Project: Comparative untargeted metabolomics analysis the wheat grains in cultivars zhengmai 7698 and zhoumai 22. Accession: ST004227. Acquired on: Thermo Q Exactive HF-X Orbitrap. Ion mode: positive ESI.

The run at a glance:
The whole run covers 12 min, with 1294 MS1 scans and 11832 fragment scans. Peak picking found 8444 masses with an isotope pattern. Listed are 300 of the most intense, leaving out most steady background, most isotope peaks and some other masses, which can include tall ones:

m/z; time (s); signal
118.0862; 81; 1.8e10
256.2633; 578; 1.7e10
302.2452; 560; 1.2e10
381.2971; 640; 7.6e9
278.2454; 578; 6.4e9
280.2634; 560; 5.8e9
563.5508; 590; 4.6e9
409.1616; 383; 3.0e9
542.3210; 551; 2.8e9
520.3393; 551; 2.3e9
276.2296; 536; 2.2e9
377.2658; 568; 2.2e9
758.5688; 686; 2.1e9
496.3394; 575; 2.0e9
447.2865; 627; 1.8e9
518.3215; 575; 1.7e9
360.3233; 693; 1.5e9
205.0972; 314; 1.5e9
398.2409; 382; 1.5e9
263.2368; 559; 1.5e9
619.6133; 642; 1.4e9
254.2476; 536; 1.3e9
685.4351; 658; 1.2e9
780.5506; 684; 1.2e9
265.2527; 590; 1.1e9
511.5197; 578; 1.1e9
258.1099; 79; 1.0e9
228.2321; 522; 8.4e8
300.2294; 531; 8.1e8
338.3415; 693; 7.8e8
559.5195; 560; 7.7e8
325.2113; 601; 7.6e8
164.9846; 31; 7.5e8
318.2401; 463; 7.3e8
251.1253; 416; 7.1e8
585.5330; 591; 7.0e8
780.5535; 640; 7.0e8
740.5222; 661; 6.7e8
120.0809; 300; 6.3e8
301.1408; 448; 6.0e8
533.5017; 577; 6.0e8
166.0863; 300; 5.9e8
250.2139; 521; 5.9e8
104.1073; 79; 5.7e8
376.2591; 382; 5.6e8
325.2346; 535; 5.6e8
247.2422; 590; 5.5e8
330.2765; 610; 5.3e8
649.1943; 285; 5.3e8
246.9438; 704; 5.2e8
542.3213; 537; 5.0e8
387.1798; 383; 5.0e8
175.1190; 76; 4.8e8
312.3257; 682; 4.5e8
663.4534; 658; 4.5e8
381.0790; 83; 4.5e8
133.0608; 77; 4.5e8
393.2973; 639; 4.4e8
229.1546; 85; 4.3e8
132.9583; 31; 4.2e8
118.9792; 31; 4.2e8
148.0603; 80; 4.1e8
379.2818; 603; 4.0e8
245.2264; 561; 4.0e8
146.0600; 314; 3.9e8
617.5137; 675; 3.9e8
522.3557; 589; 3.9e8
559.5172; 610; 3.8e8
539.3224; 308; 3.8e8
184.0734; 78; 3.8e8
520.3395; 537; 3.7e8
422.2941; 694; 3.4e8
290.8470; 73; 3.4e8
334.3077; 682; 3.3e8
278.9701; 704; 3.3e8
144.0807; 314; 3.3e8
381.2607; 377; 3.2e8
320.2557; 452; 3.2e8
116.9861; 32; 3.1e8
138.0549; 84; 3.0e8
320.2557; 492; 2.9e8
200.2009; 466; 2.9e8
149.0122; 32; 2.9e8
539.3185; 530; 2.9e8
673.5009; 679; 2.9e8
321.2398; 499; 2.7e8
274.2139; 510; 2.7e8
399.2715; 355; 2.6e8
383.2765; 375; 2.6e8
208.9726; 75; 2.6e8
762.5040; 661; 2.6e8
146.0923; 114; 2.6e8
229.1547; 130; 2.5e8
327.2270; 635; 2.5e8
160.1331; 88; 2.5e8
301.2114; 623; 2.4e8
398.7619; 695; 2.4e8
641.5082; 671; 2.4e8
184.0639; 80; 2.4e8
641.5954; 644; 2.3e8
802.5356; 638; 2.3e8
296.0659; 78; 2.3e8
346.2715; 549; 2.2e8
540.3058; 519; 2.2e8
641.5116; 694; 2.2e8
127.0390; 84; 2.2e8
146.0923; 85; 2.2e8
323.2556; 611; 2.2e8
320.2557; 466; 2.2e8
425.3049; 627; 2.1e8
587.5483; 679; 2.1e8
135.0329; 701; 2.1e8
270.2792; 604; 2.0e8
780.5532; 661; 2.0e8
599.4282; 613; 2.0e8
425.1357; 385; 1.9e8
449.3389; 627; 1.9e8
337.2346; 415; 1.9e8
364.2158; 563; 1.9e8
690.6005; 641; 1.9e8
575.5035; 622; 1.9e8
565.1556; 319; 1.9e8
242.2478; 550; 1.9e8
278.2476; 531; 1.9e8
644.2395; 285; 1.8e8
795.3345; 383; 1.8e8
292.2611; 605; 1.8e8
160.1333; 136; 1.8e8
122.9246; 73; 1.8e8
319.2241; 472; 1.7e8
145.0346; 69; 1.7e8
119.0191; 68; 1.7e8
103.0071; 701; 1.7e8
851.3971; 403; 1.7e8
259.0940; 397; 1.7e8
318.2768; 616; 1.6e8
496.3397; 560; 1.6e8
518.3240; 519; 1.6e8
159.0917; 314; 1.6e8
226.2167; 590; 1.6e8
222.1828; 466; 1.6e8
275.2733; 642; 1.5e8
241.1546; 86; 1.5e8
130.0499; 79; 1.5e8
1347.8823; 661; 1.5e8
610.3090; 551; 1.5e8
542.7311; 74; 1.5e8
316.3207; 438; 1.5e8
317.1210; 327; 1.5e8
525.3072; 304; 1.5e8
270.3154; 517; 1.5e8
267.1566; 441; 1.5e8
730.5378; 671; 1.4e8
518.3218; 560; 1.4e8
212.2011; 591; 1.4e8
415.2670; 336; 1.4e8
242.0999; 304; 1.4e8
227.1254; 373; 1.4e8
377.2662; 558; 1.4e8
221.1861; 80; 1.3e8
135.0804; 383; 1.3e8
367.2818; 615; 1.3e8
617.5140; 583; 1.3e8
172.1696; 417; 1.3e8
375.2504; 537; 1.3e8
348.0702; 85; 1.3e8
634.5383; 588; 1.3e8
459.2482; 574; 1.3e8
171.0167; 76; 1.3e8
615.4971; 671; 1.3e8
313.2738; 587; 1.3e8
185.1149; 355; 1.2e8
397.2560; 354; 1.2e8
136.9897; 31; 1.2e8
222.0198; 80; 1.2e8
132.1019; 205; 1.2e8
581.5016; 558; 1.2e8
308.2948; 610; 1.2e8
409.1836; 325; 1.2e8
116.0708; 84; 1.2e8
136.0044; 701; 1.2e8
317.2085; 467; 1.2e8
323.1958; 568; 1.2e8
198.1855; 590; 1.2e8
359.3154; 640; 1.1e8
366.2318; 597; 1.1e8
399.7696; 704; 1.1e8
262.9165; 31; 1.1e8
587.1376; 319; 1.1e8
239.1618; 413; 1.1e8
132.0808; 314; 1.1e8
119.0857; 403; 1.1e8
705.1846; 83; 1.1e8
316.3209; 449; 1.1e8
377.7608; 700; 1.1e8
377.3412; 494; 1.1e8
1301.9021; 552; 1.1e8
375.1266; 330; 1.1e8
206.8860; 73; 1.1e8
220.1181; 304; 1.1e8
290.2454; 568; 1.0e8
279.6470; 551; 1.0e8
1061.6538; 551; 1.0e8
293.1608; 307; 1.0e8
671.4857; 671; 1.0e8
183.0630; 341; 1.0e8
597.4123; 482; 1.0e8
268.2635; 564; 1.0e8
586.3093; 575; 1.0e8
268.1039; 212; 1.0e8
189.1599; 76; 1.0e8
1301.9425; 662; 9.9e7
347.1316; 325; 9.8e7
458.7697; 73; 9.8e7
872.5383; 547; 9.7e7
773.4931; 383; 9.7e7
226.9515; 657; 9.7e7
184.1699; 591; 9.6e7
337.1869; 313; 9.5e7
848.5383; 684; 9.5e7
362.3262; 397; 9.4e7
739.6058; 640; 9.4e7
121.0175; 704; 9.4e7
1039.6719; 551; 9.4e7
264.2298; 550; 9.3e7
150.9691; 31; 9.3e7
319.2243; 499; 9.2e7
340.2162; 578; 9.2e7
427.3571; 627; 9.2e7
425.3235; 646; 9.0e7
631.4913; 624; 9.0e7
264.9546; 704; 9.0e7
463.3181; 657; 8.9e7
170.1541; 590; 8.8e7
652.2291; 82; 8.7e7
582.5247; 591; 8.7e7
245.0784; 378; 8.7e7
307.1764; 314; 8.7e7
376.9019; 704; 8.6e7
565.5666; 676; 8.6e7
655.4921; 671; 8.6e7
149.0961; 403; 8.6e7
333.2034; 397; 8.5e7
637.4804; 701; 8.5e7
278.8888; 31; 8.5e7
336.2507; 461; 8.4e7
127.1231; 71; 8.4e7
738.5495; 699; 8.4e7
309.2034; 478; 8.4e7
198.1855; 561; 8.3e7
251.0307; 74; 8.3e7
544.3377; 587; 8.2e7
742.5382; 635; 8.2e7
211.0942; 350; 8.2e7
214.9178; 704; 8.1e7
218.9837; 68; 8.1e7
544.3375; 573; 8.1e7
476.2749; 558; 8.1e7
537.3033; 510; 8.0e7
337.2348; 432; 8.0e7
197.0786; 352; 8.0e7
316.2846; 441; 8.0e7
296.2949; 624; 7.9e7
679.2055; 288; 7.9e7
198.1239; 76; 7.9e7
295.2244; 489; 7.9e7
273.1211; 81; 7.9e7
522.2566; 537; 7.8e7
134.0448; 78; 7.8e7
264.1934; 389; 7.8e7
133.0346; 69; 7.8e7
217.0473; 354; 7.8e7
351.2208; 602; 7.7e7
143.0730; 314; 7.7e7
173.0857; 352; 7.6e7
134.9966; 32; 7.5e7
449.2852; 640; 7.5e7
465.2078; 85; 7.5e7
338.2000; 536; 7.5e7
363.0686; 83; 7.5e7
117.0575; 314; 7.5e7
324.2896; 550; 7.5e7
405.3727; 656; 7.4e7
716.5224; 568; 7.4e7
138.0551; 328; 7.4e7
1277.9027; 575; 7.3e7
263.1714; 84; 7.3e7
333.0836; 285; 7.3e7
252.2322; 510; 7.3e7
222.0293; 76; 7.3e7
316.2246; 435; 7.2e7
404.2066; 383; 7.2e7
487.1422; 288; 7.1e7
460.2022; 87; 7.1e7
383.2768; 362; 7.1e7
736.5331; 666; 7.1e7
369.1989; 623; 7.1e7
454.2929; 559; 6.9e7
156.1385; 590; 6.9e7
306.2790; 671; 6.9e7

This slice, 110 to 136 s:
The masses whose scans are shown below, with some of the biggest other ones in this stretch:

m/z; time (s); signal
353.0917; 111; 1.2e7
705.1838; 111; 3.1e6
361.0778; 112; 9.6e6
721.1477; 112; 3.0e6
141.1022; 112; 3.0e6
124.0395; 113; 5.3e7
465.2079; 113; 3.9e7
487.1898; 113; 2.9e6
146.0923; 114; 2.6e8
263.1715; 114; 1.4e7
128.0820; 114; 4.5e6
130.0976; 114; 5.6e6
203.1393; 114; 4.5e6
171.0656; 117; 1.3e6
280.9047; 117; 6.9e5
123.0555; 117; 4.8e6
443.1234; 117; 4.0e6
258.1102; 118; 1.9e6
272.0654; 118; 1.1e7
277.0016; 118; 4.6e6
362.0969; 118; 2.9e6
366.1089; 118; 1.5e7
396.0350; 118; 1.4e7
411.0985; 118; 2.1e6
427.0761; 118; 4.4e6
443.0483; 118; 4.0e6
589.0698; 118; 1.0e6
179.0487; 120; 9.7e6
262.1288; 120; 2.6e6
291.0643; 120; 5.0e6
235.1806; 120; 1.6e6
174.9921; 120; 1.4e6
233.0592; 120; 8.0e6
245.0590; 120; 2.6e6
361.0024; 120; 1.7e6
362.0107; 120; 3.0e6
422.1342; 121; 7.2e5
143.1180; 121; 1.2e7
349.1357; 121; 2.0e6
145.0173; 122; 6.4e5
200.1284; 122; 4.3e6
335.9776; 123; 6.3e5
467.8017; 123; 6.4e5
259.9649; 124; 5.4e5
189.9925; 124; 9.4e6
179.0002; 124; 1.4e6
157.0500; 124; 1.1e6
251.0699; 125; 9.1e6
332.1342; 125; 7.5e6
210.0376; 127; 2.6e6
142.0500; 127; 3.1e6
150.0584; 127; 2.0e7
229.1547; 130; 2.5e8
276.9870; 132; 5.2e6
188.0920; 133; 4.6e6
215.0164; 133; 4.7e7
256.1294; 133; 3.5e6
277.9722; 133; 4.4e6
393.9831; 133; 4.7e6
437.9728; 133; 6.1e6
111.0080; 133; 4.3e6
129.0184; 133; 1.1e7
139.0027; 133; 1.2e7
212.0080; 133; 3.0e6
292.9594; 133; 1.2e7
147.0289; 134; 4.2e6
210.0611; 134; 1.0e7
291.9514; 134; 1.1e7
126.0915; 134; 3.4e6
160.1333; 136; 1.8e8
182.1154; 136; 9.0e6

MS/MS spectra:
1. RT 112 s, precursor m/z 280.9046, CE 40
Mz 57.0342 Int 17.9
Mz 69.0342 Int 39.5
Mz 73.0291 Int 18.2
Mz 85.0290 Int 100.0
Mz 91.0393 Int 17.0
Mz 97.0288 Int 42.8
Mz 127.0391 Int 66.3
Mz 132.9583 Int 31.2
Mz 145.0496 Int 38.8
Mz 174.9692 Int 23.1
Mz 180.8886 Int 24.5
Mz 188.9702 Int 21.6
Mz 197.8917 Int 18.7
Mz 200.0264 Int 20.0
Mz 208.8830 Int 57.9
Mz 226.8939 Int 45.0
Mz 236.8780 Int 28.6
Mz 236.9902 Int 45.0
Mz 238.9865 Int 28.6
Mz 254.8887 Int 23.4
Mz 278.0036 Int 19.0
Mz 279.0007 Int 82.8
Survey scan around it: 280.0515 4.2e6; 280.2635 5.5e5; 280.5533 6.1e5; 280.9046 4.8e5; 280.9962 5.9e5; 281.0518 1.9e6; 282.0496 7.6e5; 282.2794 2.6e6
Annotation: Reads as inorganic or metal-containing ion. This scan alone may not settle the call. The spectrum may be mixed.

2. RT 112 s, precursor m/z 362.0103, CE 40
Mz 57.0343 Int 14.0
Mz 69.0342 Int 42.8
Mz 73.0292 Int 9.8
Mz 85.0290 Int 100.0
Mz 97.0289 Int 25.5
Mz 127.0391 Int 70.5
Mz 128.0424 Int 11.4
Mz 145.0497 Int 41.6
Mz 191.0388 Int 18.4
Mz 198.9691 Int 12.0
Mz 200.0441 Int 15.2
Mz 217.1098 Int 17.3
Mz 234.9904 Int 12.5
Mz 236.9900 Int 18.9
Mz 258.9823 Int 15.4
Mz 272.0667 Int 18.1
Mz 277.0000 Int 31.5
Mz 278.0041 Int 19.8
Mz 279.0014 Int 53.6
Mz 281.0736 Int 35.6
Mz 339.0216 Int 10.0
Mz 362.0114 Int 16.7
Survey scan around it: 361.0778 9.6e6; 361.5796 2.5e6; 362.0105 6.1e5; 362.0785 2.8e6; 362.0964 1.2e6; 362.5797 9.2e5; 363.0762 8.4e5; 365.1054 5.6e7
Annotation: Small ions: 127.0391 C6H7O3+, 97.0289 C5H5O2+, 85.0290 C4H5O2+, 73.0292 C3H5O2+, 69.0342 C4H5O+, 57.0343 C3H5O+. No formula scored well. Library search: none. The spectrum may be mixed.

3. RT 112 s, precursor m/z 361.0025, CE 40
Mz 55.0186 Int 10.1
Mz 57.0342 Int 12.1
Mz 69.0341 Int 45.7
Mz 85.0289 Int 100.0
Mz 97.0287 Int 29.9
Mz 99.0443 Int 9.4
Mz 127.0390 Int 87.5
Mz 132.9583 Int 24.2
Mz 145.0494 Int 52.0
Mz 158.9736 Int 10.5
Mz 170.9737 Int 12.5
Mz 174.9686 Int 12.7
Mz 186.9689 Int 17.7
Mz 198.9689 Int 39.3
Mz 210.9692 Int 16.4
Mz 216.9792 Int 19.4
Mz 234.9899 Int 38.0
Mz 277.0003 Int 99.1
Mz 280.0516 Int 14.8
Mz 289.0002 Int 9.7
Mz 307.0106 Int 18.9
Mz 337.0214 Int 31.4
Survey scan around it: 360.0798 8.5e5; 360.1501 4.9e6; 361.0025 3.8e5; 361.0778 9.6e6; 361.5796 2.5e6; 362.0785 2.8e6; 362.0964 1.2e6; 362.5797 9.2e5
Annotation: Small ions: 99.0443 C5H7O2+, 97.0287 C5H5O2+, 85.0289 C4H5O2+, 69.0341 C4H5O+, 57.0342 C3H5O+, 55.0186 C3H3O+. No formula scored well. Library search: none. The spectrum may be mixed.

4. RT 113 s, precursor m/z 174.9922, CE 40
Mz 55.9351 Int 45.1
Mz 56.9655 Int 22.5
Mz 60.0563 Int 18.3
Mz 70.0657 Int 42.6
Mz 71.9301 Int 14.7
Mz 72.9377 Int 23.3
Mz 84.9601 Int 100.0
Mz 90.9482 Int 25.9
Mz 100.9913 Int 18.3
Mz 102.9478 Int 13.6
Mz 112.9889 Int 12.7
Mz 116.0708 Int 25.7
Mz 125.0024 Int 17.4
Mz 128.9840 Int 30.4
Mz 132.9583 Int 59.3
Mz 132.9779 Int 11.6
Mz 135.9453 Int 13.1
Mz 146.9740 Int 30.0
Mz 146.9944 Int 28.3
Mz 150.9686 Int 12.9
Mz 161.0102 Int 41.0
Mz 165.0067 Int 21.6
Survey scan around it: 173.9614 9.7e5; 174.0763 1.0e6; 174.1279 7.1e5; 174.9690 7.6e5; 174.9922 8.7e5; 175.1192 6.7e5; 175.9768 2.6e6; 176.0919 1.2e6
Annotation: No formula scored well. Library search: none. The spectrum may be mixed.

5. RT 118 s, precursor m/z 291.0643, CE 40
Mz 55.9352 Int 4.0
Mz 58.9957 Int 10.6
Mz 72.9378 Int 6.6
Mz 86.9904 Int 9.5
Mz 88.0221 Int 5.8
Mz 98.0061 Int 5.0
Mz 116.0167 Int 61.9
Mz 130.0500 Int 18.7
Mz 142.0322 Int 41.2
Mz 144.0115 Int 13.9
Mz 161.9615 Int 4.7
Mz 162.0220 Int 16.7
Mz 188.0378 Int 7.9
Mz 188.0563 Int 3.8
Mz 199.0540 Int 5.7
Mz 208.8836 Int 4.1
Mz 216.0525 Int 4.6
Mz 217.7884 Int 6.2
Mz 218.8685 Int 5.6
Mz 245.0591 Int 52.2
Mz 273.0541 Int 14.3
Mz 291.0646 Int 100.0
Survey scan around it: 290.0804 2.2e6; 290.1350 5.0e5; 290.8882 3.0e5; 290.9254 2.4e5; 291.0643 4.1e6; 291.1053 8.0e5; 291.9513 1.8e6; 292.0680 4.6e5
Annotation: Best ion formula, uncertain: C10H15N2O6S+.
Peak assignments: 58.9957: C2H3S+; 86.9904: C3H3OS+; 88.0221: C3H6NS+; 98.0061: C4H4NS+ (loss of C6H11NO6); 116.0167: C4H6NOS+ (loss of C6H9NO5); 130.0500: C5H8NO3+ (loss of C5H7NO3S); 142.0322: C6H8NOS+ (loss of C4H7NO5); 144.0115: C5H6NO2S+ (loss of C5H9NO4); 162.0220: C5H8NO3S+ (loss of C5H7NO3); 188.0378: C7H10NO3S+ (loss of C3H5NO3); 188.0563: C7H10NO5+ (loss of C3H5NOS); 199.0540: C8H11N2O2S+ (loss of C2H4O4); 245.0591: C9H13N2O4S+ (loss of CH2O2); 273.0541: C10H13N2O5S+ (loss of H2O); 291.0646: C10H15N2O6S+ (precursor)

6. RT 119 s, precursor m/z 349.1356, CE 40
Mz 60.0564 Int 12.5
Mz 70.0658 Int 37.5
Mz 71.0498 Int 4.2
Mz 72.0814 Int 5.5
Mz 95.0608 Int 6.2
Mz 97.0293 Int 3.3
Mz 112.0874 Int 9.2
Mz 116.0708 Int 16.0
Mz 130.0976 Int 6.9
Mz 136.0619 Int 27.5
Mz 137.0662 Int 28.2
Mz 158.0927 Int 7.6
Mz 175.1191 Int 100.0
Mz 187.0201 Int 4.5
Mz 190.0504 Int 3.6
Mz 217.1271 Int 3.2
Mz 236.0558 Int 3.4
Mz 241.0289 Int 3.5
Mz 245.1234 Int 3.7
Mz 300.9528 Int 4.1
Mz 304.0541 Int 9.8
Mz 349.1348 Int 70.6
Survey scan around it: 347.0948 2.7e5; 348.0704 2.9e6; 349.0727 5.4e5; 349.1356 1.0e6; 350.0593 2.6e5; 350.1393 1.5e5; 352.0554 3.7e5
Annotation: Ion C12H21N4O8+, likely [M+H]+ of C12H20N4O8; structure open. Class: Carboxylic acids and derivatives.
Peak assignments: 70.0658: C4H8N+; 71.0498: C4H7O+; 72.0814: C4H10N+; 95.0608: C5H7N2+; 112.0874: C5H10N3+; 116.0708: C5H10NO2+; 130.0976: C5H12N3O+; 158.0927: C6H12N3O2+ (loss of C6H9NO6); 175.1191: C6H15N4O2+ (loss of C6H6O6); 187.0201: C2H7N2O8+ (loss of C10H14N2); 349.1348: C12H21N4O8+ (precursor)

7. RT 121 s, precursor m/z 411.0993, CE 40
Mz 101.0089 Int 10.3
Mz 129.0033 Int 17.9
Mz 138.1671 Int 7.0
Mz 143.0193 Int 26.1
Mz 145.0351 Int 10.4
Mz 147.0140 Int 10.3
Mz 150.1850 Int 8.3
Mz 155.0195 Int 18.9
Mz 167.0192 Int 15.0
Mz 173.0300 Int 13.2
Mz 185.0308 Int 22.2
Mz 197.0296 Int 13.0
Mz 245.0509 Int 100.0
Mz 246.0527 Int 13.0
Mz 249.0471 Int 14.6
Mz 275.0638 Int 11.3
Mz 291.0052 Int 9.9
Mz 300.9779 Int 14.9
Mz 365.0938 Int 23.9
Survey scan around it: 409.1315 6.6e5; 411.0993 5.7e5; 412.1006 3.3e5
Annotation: Losses from the precursor: CH2O2 to 365.0938, C6H10O5 to 249.0471. No formula scored well. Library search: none.

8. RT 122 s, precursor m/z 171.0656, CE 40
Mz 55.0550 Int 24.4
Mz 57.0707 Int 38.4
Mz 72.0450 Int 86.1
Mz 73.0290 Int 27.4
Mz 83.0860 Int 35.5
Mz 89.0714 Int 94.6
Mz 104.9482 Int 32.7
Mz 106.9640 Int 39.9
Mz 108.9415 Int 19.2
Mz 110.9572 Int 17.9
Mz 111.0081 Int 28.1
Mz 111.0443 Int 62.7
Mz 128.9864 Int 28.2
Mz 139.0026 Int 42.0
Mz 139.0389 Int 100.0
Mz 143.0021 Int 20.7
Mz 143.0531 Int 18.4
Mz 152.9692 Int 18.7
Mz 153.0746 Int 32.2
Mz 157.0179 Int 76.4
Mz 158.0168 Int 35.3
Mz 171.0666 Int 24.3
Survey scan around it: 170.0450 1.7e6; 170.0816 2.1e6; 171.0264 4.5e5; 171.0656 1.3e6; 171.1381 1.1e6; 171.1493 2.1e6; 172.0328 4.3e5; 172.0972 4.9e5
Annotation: Losses from the precursor: CH4O to 139.0389, C2H4O2 to 111.0443. Small ions: 111.0443 C6H7O2+, 111.0081 C5H3O3+, 89.0714 C3H9N2O+, 83.0860 C6H11+, 73.0290 C3H5O2+, 57.0707 C4H9+, 55.0550 C4H7+. No formula scored well. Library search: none. The spectrum may be mixed.

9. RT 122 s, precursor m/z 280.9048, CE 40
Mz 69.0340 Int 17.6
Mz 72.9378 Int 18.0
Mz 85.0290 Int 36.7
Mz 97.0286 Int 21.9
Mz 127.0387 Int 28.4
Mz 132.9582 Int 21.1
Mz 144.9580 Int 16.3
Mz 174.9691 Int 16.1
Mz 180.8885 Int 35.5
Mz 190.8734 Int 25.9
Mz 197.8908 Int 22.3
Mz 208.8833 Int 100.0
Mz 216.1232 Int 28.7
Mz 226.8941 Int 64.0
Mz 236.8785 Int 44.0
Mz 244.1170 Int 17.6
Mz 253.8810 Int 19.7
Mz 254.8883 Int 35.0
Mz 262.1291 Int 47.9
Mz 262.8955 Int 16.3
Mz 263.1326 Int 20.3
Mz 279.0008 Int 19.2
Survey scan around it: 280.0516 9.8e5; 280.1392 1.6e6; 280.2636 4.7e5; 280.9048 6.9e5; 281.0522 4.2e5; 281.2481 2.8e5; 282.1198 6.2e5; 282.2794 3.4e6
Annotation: Reads as inorganic or metal-containing ion. The spectrum may be mixed.

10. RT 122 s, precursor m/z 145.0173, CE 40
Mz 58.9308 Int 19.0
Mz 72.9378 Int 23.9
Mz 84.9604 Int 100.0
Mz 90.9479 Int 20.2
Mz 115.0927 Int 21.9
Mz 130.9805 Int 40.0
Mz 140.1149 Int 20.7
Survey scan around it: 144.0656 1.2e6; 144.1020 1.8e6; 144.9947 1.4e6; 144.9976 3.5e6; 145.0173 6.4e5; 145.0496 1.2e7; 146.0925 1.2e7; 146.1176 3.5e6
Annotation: Reads as inorganic or metal-containing ion. The spectrum may be mixed.

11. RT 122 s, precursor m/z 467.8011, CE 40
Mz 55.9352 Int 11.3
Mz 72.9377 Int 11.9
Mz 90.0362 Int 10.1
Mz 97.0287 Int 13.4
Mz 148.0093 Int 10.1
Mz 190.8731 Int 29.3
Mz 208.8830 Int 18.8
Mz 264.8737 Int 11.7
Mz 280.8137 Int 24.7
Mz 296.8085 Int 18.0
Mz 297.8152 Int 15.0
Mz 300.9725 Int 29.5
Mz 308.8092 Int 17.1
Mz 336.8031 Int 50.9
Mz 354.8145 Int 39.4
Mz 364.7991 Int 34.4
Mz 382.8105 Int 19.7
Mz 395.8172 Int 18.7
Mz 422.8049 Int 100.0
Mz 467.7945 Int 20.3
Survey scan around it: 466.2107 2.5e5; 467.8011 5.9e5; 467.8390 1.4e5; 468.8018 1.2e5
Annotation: Reads as inorganic or metal-containing ion.

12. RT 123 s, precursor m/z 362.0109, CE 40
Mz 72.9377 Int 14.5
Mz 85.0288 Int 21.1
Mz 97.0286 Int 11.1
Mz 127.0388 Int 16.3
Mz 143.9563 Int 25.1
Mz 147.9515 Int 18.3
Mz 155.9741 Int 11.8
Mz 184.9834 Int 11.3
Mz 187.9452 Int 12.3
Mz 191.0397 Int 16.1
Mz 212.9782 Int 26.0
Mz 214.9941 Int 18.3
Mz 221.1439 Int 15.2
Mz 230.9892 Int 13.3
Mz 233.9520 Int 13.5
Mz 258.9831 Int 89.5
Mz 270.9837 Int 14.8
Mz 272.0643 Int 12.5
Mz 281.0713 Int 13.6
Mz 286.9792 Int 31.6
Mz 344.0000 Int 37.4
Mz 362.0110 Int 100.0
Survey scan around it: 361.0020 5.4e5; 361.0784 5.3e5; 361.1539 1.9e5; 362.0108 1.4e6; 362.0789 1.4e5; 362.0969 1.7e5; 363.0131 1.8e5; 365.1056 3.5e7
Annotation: Losses from the precursor: C2H5NO2 to 286.9792. Small ions: 97.0286 C5H5O2+, 85.0288 C4H5O2+. No formula scored well. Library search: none.

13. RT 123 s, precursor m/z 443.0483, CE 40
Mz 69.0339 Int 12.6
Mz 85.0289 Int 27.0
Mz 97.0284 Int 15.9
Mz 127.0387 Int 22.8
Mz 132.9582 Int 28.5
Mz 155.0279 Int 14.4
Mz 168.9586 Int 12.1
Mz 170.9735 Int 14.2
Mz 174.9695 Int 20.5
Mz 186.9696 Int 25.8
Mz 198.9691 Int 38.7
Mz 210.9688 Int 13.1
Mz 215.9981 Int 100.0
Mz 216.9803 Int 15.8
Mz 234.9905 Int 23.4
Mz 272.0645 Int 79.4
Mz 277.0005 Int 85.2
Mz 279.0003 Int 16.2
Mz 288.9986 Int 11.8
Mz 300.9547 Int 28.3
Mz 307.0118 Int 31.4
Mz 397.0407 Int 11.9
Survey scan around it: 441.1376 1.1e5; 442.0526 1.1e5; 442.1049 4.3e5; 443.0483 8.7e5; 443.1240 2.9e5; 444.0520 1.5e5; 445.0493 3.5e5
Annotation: Small ions: 85.0289 C4H5O2+, 69.0339 C4H5O+. No formula scored well. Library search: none.

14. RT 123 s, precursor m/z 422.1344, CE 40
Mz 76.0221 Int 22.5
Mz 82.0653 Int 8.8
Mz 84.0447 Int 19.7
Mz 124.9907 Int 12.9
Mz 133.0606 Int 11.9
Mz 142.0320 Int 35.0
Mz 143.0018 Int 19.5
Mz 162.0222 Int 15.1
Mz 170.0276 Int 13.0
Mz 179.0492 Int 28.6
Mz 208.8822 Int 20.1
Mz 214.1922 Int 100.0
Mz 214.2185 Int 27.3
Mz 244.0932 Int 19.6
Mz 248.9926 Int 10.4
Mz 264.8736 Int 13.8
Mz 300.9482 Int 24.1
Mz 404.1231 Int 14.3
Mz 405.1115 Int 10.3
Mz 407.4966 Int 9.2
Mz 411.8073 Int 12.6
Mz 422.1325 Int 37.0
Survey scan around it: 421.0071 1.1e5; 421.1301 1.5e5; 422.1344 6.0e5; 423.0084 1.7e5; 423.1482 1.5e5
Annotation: Small ions: 84.0447 C4H6NO+, 82.0653 C5H8N+. No formula scored well. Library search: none.

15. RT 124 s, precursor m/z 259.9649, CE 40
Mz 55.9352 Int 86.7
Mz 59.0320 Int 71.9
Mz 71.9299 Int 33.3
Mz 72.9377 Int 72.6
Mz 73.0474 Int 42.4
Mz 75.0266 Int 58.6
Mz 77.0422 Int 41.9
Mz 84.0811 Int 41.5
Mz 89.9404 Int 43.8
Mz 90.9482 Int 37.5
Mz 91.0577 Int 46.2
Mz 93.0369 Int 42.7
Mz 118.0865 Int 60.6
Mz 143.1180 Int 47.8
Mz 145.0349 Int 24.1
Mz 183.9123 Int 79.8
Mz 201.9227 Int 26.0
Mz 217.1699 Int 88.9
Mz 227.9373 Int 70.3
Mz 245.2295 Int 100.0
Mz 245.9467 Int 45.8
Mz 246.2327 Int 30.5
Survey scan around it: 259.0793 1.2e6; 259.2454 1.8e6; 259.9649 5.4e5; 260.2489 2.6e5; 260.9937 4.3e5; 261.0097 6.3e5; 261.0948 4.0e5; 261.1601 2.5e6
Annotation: No formula scored well. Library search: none. The spectrum may be mixed.

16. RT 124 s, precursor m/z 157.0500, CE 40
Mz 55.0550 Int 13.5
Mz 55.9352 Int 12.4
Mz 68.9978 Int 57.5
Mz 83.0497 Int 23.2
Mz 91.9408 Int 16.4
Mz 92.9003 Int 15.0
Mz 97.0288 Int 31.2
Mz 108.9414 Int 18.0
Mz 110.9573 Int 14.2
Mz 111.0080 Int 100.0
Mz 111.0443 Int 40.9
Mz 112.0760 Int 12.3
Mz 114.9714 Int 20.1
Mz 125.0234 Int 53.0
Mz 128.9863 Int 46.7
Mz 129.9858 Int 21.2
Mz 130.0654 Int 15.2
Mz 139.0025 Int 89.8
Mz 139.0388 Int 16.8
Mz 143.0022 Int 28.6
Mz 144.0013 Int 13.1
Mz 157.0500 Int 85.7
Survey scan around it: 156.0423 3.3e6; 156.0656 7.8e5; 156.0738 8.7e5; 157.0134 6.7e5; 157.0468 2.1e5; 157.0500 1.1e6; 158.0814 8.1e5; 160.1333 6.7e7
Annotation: Ion C7H9O4+, likely [M+H]+ of C7H8O4; structure open. The spectrum may be mixed.

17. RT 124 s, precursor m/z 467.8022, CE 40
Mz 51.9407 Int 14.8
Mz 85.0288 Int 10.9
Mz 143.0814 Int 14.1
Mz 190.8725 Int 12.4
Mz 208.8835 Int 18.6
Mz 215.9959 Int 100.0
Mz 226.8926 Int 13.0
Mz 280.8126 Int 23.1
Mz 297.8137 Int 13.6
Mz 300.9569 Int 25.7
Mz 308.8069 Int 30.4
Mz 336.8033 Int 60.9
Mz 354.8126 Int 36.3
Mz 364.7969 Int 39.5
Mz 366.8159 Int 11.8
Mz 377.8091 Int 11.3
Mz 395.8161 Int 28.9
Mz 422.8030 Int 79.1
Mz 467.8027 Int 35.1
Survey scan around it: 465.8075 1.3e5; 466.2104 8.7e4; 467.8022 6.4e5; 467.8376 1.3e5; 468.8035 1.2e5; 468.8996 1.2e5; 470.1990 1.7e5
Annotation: Reads as inorganic or metal-containing ion.

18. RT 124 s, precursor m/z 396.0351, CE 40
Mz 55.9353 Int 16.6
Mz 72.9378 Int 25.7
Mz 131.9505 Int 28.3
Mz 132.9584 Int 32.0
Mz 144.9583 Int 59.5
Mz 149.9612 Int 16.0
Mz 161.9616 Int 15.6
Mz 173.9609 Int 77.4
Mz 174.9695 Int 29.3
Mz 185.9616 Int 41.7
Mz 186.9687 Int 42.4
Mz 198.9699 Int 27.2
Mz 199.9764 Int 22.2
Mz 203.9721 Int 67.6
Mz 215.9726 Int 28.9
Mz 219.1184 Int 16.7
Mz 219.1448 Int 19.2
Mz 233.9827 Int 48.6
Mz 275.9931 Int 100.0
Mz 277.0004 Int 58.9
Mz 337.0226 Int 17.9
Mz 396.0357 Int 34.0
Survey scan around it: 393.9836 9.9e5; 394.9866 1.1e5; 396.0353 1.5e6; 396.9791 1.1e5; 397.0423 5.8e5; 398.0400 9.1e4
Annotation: Reads as inorganic or metal-containing ion.

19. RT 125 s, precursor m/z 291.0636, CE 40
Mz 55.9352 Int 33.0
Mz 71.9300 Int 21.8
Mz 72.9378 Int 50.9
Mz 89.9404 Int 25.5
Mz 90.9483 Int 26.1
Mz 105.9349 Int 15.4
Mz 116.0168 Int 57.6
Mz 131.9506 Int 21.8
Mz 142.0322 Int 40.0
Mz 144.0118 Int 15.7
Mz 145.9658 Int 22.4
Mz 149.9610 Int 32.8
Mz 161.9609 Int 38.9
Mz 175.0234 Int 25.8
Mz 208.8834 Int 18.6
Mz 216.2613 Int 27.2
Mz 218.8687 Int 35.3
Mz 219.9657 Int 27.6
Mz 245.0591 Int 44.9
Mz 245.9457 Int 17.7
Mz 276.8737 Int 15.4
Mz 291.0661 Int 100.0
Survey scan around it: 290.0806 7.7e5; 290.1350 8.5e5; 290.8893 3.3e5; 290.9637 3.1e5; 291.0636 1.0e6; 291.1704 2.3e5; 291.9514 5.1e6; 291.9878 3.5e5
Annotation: Losses from the precursor: CH2O2 to 245.0591. No formula scored well. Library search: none. The spectrum may be mixed.

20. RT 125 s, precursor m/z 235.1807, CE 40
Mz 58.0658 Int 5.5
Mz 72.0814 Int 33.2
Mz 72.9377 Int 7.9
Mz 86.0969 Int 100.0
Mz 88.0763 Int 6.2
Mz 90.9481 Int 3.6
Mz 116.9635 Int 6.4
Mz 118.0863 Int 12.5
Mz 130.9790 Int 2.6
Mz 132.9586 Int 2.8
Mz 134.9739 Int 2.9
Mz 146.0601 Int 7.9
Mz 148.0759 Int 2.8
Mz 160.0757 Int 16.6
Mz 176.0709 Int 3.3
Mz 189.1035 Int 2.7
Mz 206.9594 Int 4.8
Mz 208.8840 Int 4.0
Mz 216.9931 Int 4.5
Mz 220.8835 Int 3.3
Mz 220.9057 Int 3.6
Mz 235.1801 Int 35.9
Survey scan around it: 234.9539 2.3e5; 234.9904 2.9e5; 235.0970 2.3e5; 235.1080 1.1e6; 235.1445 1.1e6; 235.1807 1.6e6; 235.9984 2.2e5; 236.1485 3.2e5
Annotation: Ion C14H23N2O+, likely [M+H]+ of C14H22N2O; structure open. Class: Carboxylic acids and derivatives. The spectrum may be mixed.
Peak assignments: 58.0658: C3H8N+ (loss of C11H15NO); 72.0814: C4H10N+ (loss of C10H13NO); 86.0969: C5H12N+ (loss of C9H11NO); 88.0763: C4H10NO+ (loss of C10H13N); 235.1801: C14H23N2O+ (precursor)

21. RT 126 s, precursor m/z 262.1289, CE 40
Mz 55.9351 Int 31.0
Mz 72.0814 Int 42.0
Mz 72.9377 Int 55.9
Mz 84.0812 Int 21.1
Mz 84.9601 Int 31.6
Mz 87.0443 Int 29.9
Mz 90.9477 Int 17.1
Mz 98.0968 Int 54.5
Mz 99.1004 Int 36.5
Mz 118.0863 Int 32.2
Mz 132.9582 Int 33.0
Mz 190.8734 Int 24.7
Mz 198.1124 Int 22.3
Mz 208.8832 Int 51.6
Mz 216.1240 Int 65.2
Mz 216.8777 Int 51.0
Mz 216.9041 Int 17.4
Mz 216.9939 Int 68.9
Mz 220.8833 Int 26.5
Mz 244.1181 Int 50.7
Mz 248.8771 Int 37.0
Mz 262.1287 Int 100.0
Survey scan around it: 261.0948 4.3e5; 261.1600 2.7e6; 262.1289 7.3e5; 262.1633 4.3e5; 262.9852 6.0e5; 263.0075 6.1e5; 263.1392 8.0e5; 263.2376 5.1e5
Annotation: Best ion formula, uncertain: C11H20NO6+. The spectrum may be mixed.

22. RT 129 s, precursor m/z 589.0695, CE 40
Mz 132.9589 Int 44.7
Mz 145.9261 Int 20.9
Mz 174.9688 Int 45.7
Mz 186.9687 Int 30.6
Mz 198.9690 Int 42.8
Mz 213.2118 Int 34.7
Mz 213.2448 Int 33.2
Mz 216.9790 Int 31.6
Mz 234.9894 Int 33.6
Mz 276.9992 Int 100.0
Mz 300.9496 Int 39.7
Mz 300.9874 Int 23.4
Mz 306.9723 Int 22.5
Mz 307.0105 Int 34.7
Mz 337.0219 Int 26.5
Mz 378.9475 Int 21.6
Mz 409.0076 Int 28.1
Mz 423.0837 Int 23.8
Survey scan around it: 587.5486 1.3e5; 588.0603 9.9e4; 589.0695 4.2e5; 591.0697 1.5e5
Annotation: Losses from the precursor: C6H12O6 to 409.0076. Formula candidates: C17H28NaO17P2+, score 0.54. The first would be C17H28O17P2 as [M+Na]+. If C17H28NaO17P2+: fragments: 423.0837 C12H25O12P2+, 409.0076 C11H16NaO11P2+, 378.9475 C7H9O14P2+, 337.0219 C9H16NaO8P2+, 300.9496 C4H8NaO10P2+, 234.9894 C5H10NaO5P2+, 216.9790 C5H8NaO4P2+, 198.9690 C5H6NaO3P2+, 186.9687 C4H6NaO3P2+, 174.9688 C3H6NaO3P2+. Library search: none.

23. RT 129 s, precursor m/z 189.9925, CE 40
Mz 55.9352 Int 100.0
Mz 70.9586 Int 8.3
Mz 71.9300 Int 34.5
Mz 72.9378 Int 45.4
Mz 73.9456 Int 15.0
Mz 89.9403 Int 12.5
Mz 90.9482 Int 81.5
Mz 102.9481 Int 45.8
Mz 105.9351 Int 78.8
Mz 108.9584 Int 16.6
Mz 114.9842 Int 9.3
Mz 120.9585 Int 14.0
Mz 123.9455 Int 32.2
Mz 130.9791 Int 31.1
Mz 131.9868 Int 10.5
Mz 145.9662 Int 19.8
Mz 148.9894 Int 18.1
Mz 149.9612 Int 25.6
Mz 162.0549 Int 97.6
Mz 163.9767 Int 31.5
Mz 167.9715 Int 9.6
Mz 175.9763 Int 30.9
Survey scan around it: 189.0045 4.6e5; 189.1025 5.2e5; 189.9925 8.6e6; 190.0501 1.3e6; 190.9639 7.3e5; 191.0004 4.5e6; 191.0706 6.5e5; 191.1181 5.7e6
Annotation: Reads as inorganic or metal-containing ion.

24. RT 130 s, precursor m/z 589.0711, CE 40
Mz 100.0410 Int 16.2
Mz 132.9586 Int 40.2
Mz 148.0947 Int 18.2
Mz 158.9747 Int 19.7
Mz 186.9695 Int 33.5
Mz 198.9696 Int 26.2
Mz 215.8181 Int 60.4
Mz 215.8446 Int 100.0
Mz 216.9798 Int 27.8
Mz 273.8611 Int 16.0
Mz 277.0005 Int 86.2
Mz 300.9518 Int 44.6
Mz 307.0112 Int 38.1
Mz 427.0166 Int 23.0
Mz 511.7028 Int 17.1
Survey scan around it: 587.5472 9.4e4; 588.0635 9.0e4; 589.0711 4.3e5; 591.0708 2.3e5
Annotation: Reads as inorganic or metal-containing ion.

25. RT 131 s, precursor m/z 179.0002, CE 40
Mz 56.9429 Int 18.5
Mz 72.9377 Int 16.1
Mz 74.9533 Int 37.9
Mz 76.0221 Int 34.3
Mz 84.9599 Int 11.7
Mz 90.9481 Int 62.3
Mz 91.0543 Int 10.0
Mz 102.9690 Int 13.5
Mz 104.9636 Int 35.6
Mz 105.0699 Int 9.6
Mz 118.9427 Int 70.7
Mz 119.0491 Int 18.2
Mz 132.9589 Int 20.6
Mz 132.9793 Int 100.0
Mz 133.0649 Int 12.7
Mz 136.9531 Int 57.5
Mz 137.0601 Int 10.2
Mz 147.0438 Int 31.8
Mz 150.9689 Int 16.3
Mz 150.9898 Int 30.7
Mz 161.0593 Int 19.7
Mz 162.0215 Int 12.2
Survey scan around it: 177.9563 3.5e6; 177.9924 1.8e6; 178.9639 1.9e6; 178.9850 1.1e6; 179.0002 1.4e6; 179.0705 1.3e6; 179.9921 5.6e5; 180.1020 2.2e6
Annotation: Reads as inorganic or metal-containing ion. The spectrum may be mixed.

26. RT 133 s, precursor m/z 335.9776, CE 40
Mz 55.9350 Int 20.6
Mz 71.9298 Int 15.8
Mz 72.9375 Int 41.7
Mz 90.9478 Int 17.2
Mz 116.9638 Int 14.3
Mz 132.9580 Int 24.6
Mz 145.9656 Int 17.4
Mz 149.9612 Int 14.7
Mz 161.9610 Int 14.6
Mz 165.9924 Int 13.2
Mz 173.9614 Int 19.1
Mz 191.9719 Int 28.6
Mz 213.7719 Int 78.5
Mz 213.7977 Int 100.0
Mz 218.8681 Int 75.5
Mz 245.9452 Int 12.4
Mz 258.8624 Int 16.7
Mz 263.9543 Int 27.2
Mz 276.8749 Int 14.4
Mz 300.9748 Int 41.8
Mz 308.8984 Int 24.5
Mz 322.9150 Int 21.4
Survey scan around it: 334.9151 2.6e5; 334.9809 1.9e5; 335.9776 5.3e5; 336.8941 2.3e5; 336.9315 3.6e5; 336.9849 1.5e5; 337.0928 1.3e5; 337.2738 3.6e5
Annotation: Reads as inorganic or metal-containing ion.

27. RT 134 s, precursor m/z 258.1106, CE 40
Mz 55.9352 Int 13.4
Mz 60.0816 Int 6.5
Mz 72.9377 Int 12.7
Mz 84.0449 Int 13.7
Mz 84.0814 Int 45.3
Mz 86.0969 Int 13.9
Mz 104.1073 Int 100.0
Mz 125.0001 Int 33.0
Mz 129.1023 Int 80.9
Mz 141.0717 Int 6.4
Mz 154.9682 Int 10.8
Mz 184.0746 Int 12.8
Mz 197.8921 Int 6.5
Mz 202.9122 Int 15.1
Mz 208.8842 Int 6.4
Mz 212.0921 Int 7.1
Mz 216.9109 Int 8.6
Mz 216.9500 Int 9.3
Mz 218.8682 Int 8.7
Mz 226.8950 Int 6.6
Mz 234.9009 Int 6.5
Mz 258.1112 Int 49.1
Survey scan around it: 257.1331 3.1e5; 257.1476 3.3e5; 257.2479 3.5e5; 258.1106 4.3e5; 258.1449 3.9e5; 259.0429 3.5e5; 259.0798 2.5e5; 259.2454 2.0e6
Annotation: The ion is C8H21NO6P+. Class: Glycerophospholipids.
Peak assignments: 60.0816: C3H10N+ (loss of C5H11O6P); 84.0449: C4H6NO+; 84.0814: C5H10N+; 86.0969: C5H12N+ (loss of C3H9O6P); 104.1073: C5H14NO+ (loss of C3H7O5P); 125.0001: C2H6O4P+ (loss of C6H15NO2); 184.0746: C5H15NO4P+ (loss of C3H6O2); 258.1112: C8H21NO6P+ (precursor)

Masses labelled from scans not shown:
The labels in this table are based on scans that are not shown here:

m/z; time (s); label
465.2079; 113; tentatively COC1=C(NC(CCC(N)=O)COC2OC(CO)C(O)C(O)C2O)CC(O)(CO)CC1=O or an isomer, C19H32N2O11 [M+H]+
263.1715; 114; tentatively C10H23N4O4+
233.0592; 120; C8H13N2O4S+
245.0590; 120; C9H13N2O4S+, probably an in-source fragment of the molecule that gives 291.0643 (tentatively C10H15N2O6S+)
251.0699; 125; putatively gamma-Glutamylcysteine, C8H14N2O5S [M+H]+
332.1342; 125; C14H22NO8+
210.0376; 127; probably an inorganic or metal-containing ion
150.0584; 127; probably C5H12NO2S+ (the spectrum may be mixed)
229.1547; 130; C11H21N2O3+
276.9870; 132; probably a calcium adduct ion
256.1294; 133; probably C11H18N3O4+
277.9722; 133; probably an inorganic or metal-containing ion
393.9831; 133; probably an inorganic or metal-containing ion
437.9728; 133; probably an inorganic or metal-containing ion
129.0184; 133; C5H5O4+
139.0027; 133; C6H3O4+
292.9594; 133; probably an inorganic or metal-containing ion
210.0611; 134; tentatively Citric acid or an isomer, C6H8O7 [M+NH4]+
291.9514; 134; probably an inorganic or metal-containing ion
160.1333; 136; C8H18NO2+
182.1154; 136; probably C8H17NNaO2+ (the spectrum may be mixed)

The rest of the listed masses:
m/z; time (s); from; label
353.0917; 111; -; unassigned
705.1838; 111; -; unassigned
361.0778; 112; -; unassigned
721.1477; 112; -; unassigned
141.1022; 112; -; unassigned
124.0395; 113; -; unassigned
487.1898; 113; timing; probably [M+Na]+ of the molecule that gives 465.2079 (C19H32N2O11)
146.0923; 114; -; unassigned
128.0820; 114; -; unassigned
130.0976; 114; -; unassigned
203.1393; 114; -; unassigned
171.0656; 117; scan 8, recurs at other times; unassigned (perhaps background, or a peak's tail)
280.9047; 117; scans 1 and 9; probably an inorganic or metal-containing ion
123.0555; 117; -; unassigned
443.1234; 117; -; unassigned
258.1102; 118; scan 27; C8H21NO6P+
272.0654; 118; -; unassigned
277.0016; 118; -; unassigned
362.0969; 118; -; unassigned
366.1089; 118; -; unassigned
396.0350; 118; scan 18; probably an inorganic or metal-containing ion
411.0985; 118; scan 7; unassigned
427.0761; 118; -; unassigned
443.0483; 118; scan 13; unassigned
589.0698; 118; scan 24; probably an inorganic or metal-containing ion
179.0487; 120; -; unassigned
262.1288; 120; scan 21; tentatively C11H20NO6+ (the spectrum may be mixed)
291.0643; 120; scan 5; tentatively C10H15N2O6S+
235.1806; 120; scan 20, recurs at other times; probably C14H22N2O [M+H]+ (the spectrum may be mixed) (perhaps background, or a peak's tail)
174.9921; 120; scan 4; unassigned
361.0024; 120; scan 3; unassigned
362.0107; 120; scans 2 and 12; unassigned
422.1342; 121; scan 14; unassigned
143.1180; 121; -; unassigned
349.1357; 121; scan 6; probably C12H20N4O8 [M+H]+
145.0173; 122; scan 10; probably an inorganic or metal-containing ion
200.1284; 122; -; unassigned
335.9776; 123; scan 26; probably an inorganic or metal-containing ion
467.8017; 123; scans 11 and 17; probably an inorganic or metal-containing ion
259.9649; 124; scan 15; unassigned
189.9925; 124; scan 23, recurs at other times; probably an inorganic or metal-containing ion (perhaps background, or a peak's tail)
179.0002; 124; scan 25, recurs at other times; probably an inorganic or metal-containing ion (perhaps background, or a peak's tail)
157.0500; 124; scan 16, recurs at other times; probably C7H8O4 [M+H]+ (the spectrum may be mixed) (perhaps background, or a peak's tail)
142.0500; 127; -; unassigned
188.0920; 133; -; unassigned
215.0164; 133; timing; probably [M+Na]+ of the molecule that gives 210.0611 (tentatively Citric acid or an isomer)
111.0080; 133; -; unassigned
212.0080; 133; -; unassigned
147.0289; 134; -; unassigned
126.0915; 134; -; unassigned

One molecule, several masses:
- At 113 s, 2 masses probably come from one molecule, tentatively COC1=C(NC(CCC(N)=O)COC2OC(CO)C(O)C(O)C2O)CC(O)(CO)CC1=O or an isomer (C19H32N2O11): 465.2079 [M+H]+ and 487.1898 [M+Na]+.
- At 134 s, 2 masses probably come from one molecule, tentatively Citric acid or an isomer (C6H8O7): 210.0611 [M+NH4]+ and 215.0164 [M+Na]+.